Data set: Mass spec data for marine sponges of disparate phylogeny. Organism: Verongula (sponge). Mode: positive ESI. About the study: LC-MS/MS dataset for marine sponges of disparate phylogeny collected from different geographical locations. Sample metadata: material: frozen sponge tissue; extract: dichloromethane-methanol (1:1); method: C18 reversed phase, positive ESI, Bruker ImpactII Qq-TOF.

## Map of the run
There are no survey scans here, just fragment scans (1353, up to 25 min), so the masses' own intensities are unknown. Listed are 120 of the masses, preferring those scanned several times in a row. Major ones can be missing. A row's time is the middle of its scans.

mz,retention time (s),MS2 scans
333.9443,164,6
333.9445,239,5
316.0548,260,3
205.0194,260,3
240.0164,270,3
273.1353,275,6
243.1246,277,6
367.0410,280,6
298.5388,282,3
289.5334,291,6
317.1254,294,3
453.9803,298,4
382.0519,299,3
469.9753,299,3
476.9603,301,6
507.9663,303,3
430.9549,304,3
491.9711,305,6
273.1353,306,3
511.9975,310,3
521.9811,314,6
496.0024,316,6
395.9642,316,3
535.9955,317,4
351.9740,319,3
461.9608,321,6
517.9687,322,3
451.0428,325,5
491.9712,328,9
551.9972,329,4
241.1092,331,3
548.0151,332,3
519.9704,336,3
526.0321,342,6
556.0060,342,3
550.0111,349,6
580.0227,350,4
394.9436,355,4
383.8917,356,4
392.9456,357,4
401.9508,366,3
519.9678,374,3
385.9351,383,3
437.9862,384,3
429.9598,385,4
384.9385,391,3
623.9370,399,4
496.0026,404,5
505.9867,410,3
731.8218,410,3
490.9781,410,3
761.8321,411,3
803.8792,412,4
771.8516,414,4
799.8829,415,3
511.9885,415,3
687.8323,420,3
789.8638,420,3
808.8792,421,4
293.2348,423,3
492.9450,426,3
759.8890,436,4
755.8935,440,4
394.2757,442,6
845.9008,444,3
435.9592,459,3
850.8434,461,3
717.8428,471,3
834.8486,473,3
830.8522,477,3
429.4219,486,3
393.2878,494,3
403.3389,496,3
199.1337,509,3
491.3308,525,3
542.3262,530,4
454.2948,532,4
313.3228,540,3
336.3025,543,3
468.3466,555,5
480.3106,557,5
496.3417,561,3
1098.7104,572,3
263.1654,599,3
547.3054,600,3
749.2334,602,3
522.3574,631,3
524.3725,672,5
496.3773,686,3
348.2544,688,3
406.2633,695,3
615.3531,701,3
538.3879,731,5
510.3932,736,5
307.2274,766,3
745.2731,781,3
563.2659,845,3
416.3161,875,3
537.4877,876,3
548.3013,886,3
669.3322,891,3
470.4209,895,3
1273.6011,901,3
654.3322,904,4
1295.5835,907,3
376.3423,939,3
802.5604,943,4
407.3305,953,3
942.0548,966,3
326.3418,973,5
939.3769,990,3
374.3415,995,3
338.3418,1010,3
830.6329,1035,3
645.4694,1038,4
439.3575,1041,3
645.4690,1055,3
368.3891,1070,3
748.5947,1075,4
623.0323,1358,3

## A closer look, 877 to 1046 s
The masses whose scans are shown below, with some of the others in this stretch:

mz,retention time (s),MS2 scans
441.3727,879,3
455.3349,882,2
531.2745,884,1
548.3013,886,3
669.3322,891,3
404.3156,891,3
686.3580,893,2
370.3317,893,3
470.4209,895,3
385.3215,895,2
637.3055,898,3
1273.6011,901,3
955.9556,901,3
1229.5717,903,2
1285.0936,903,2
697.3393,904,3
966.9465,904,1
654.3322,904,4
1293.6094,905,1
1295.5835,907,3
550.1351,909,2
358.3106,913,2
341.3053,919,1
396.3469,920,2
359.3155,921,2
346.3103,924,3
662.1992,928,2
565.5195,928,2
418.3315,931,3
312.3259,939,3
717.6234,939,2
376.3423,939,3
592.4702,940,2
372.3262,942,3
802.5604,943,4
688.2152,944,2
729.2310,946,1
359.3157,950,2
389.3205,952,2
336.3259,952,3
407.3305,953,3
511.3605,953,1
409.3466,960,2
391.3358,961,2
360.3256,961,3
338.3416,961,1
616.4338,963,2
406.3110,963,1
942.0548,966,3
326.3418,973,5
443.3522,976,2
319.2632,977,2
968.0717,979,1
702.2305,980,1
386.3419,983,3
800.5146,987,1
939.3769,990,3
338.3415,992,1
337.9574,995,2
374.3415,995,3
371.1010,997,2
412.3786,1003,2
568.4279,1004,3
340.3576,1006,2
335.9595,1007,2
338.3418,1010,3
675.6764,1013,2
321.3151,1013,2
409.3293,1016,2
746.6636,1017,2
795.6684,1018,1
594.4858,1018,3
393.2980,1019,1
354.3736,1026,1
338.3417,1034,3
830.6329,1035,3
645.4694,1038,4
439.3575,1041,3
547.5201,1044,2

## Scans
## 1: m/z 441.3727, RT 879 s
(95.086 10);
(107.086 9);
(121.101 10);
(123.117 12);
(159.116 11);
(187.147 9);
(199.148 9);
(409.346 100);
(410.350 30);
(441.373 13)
Ion formula C30H49O2+; adduct and structure open. Estimated probability 0.99.

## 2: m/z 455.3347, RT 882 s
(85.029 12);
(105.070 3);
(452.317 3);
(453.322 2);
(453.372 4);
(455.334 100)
Fragments with one fitting formula: 105.070 C8H9+, 85.029 C4H5O2+.

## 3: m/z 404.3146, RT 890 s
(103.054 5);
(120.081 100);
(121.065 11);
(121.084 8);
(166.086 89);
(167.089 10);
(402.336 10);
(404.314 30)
[M+H]+ of C25H41NO3; probably Phe-C16:0, CCCCCCCCCCCCCCCC(=O)NC(Cc1ccccc1)C(=O)O or a near isomer. Estimated probability 0.88. Class: Carboxylic acids and derivatives.

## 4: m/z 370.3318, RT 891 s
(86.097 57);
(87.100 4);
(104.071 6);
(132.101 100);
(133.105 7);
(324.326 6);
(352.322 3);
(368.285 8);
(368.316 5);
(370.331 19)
Putatively Leu-C16:0 (C22H43NO3, [M+H]+): CCCCCCCCCCCCCCCC(=O)NC(CC(C)C)C(=O)O Chain isomers are possible.

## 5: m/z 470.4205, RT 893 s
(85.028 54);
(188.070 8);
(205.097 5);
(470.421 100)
Ion formula probably C28H56NO4+. Estimated probability 0.78. Class: Fatty Acyls.

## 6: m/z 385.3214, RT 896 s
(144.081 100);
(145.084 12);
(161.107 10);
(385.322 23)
Likely formula C25H40N2O ([M+H]+, ion C25H41N2O+). Estimated probability 0.99. Class: Indoles and derivatives.

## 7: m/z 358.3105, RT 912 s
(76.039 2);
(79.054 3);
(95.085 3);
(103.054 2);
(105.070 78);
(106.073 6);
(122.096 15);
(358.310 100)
Likely formula C24H39NO ([M+H]+, ion C24H40NO+). Estimated probability 0.95.

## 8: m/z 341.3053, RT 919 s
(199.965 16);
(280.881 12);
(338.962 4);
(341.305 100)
Ion formula C21H41O3+; adduct and structure open. A better scan would help confirm this.

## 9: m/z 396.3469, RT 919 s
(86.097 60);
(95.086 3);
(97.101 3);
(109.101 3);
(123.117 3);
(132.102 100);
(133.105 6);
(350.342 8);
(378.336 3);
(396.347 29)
Likely formula C24H45NO3 ([M+H]+, ion C24H46NO3+). Estimated probability 0.99. Class: Carboxylic acids and derivatives.

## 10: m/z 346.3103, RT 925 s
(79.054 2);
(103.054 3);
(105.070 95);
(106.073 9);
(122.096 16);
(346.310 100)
Likely formula C23H39NO ([M+H]+, ion C23H40NO+). Estimated probability 1.00. Class: Fatty Acyls.
Possible structures for C23H39NO [M+H]+ (probability): N-(2-phenylethyl)pentadecanamide, CCCCCCCCCCCCCCC(=O)NCCc1ccccc1: 5%; other: 95%

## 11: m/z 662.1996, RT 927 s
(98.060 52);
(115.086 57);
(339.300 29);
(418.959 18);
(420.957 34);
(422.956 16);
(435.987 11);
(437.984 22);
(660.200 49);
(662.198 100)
Fragments with one fitting formula: 115.086 C5H11N2O+.

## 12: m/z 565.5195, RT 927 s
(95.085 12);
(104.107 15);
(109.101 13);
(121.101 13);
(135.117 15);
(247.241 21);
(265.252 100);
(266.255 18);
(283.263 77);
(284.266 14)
Ion formula C36H69O4+; adduct and structure open. Estimated probability 1.00.

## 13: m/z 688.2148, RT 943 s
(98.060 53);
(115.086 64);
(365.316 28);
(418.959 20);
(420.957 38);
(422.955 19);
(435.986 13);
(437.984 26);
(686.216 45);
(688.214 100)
Fragments with one fitting formula: 115.086 C5H11N2O+.

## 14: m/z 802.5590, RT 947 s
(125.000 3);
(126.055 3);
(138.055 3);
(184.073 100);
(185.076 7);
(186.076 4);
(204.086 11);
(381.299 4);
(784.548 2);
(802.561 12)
Ion formula probably C43H81NO10P+.

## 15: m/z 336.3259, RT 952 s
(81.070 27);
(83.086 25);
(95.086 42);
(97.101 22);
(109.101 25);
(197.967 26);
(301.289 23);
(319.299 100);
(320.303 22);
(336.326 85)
Precursor loses NH3 to 319.299, H2O + NH3 to 301.289. Tentatively the lipid FA 22:2 amide (C22H41NO, [M+H]+). Estimated probability 0.68.

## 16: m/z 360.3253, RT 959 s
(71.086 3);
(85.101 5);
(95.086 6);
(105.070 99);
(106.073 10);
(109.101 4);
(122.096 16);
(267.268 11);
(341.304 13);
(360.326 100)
[M+H]+ of C24H41NO; a weak lead is C16 0 N-Acyl 2-phenylethylamine, CCCCCCCCCCCCCCCC(=O)NCCc1ccccc1 or something close to it. Estimated probability 0.57. Class: Fatty Acyls.

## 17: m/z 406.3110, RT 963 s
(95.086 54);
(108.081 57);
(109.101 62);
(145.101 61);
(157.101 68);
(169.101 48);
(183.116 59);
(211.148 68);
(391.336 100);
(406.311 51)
Fragments with one fitting formula: 95.086 C7H11+.

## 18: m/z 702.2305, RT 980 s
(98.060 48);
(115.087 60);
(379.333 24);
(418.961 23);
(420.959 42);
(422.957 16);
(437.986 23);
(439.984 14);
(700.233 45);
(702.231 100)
Fragments with one fitting formula: 115.087 C5H11N2O+.

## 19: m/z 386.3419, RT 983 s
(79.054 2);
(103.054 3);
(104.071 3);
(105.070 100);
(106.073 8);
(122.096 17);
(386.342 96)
Tentatively the lipid FA 18:1 amide of phenethylamine (C26H43NO, [M+H]+). Estimated probability 0.52.

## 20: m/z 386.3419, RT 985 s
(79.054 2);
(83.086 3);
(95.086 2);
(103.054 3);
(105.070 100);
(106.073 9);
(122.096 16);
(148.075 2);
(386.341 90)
Tentatively the lipid FA 18:1 amide of phenethylamine (C26H43NO, [M+H]+). Estimated probability 0.53.

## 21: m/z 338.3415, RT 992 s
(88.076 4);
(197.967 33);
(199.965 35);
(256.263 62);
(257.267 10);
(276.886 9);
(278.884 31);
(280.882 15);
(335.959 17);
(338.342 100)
[M+H]+ of C22H43NO; a weak lead is N-cyclohexylhexadecanamide, CCCCCCCCCCCCCCCC(=O)NC1CCCCC1 or something close to it.

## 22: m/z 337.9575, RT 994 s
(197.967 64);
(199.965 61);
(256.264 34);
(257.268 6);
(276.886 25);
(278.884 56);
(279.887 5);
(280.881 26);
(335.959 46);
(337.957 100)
Reads as inorganic or metal-containing ion. Estimated probability 0.80.

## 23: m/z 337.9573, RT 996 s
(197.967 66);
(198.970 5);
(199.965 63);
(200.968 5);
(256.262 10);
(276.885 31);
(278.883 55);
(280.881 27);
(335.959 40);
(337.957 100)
Reads as inorganic or metal-containing ion. Estimated probability 0.80.

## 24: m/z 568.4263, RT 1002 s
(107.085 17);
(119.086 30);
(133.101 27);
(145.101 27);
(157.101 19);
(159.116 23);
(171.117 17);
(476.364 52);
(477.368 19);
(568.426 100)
Unassigned.

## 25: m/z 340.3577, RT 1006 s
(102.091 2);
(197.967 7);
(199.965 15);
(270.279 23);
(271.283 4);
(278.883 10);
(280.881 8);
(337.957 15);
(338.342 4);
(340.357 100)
Likely formula C22H45NO ([M+H]+, ion C22H46NO+).

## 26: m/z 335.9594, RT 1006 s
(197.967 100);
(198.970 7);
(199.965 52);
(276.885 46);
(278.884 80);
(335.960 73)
Reads as inorganic or metal-containing ion. Estimated probability 0.80.

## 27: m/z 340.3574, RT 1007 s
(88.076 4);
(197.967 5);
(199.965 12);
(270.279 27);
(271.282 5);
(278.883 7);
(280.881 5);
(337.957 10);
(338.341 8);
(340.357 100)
Likely formula C22H45NO ([M+H]+, ion C22H46NO+).

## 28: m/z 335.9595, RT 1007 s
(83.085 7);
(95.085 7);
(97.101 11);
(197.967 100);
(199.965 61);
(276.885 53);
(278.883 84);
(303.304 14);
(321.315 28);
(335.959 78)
Reads as inorganic or metal-containing ion. Estimated probability 0.80.

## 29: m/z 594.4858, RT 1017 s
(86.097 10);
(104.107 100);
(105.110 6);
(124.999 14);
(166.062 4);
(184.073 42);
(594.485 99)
Ion formula C32H69NO6P+; adduct and structure open. Estimated probability 0.98. Class: Glycerophospholipids. A better scan would help confirm this.

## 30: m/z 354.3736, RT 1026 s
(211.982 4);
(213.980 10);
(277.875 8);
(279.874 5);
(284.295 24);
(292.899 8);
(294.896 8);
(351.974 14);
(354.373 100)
Likely formula C23H47NO ([M+H]+, ion C23H48NO+).

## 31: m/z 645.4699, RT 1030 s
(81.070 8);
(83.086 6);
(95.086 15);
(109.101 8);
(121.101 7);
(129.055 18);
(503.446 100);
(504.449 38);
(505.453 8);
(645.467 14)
Ion formula probably C37H66NaO7+. Estimated probability 0.52.

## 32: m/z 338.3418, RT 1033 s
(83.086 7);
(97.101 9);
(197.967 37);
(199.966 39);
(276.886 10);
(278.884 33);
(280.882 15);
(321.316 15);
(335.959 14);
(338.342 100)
Precursor loses NH3 to 321.316. Ion formula C22H44NO+; adduct and structure open.

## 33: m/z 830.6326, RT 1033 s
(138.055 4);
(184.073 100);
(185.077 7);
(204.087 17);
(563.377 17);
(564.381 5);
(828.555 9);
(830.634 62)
Ion formula probably C44H90NNaO9P+. This ion alone may not settle the call. Estimated probability 0.52.

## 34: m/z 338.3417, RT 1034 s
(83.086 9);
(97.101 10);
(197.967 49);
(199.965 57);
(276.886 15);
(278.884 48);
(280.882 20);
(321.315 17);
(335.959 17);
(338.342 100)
Precursor loses NH3 to 321.315. Ion formula C22H44NO+; adduct and structure open. Much of the strong signal is not assigned to this ion.

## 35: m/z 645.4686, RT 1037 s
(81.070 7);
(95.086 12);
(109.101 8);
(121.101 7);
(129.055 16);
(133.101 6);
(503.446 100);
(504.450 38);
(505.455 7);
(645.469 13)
Ion formula probably C37H66NaO7+. Estimated probability 0.52.

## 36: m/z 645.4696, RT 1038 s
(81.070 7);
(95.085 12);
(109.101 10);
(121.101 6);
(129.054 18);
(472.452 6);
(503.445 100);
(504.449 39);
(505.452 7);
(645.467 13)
Ion formula probably C37H66NaO7+. Estimated probability 0.52.

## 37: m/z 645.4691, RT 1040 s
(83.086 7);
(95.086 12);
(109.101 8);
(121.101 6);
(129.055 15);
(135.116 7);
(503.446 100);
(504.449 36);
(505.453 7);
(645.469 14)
Ion formula probably C37H66NaO7+. Estimated probability 0.52.

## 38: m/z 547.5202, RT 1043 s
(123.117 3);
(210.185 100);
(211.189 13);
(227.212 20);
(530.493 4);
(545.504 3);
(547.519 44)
Candidate ion formulas, none certain: C35H67N2O2+, score 0.89.

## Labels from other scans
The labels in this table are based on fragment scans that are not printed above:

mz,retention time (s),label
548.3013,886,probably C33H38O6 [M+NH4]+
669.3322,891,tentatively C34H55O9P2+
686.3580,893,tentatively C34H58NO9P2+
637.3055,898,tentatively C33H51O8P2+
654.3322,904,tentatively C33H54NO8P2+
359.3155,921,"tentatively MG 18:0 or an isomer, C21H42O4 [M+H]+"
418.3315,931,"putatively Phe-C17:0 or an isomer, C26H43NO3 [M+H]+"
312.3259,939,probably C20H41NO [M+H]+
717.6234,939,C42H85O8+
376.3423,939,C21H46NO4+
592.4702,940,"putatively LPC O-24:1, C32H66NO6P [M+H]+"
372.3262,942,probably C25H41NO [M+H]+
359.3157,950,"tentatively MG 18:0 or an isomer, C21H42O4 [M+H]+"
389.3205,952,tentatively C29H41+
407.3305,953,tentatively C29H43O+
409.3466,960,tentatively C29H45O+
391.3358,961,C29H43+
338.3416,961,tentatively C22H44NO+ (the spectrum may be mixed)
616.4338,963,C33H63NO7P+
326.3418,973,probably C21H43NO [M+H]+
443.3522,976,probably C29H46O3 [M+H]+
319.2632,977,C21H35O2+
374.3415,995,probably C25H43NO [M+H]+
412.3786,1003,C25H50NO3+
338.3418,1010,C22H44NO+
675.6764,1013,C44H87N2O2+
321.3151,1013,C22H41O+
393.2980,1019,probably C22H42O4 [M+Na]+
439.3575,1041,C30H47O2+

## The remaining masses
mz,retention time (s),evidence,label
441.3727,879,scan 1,C30H49O2+
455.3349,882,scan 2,not assigned
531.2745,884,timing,probably [M+H]+ of the molecule that gives 548.3013 (C33H38O6)
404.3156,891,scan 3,"likely Phe-C16:0 or an isomer, C25H41NO3 [M+H]+"
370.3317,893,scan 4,"putatively Leu-C16:0 or an isomer, C22H43NO3 [M+H]+"
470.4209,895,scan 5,tentatively C28H56NO4+
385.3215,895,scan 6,probably C25H40N2O [M+H]+
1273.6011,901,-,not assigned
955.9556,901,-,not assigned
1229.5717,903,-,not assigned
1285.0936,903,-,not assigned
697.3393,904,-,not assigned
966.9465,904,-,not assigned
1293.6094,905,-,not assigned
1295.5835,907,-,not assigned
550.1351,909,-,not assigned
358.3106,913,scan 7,probably C24H39NO [M+H]+
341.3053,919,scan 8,probably C21H41O3+
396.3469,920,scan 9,probably C24H45NO3 [M+H]+
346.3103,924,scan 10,probably C23H39NO [M+H]+
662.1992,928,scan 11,not assigned
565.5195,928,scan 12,C36H69O4+
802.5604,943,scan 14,tentatively C43H81NO10P+
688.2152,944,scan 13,not assigned
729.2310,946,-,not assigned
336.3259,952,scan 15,"tentatively FA 22:2 amide, C22H41NO [M+H]+, usually a lab contaminant"
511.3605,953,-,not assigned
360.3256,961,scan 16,"tentatively C16 0 N-Acyl 2-phenylethylamine or an isomer, C24H41NO [M+H]+"
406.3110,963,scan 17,not assigned
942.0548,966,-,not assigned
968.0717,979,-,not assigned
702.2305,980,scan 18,not assigned
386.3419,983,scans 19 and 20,"tentatively FA 18:1 amide of phenethylamine, C26H43NO [M+H]+"
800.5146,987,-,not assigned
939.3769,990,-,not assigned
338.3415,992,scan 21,"tentatively N-cyclohexylhexadecanamide or an isomer, C22H43NO [M+H]+, usually a lab contaminant"
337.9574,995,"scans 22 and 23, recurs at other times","probably an inorganic or metal-containing ion (perhaps background, or a peak's tail)"
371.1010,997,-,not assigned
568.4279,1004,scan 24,not assigned
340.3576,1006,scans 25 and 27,probably C22H45NO [M+H]+
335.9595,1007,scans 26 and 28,probably an inorganic or metal-containing ion
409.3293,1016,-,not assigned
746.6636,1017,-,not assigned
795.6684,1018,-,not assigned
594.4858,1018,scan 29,probably C32H69NO6P+
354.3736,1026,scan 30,probably C23H47NO [M+H]+
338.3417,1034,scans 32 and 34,probably C22H44NO+
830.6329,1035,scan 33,tentatively C44H90NNaO9P+
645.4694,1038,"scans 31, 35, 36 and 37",tentatively C37H66NaO7+
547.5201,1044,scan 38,not assigned

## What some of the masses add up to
- At 886 s, 2 masses probably come from one molecule, C33H38O6: 548.3013 [M+NH4]+ and 531.2745 [M+H]+.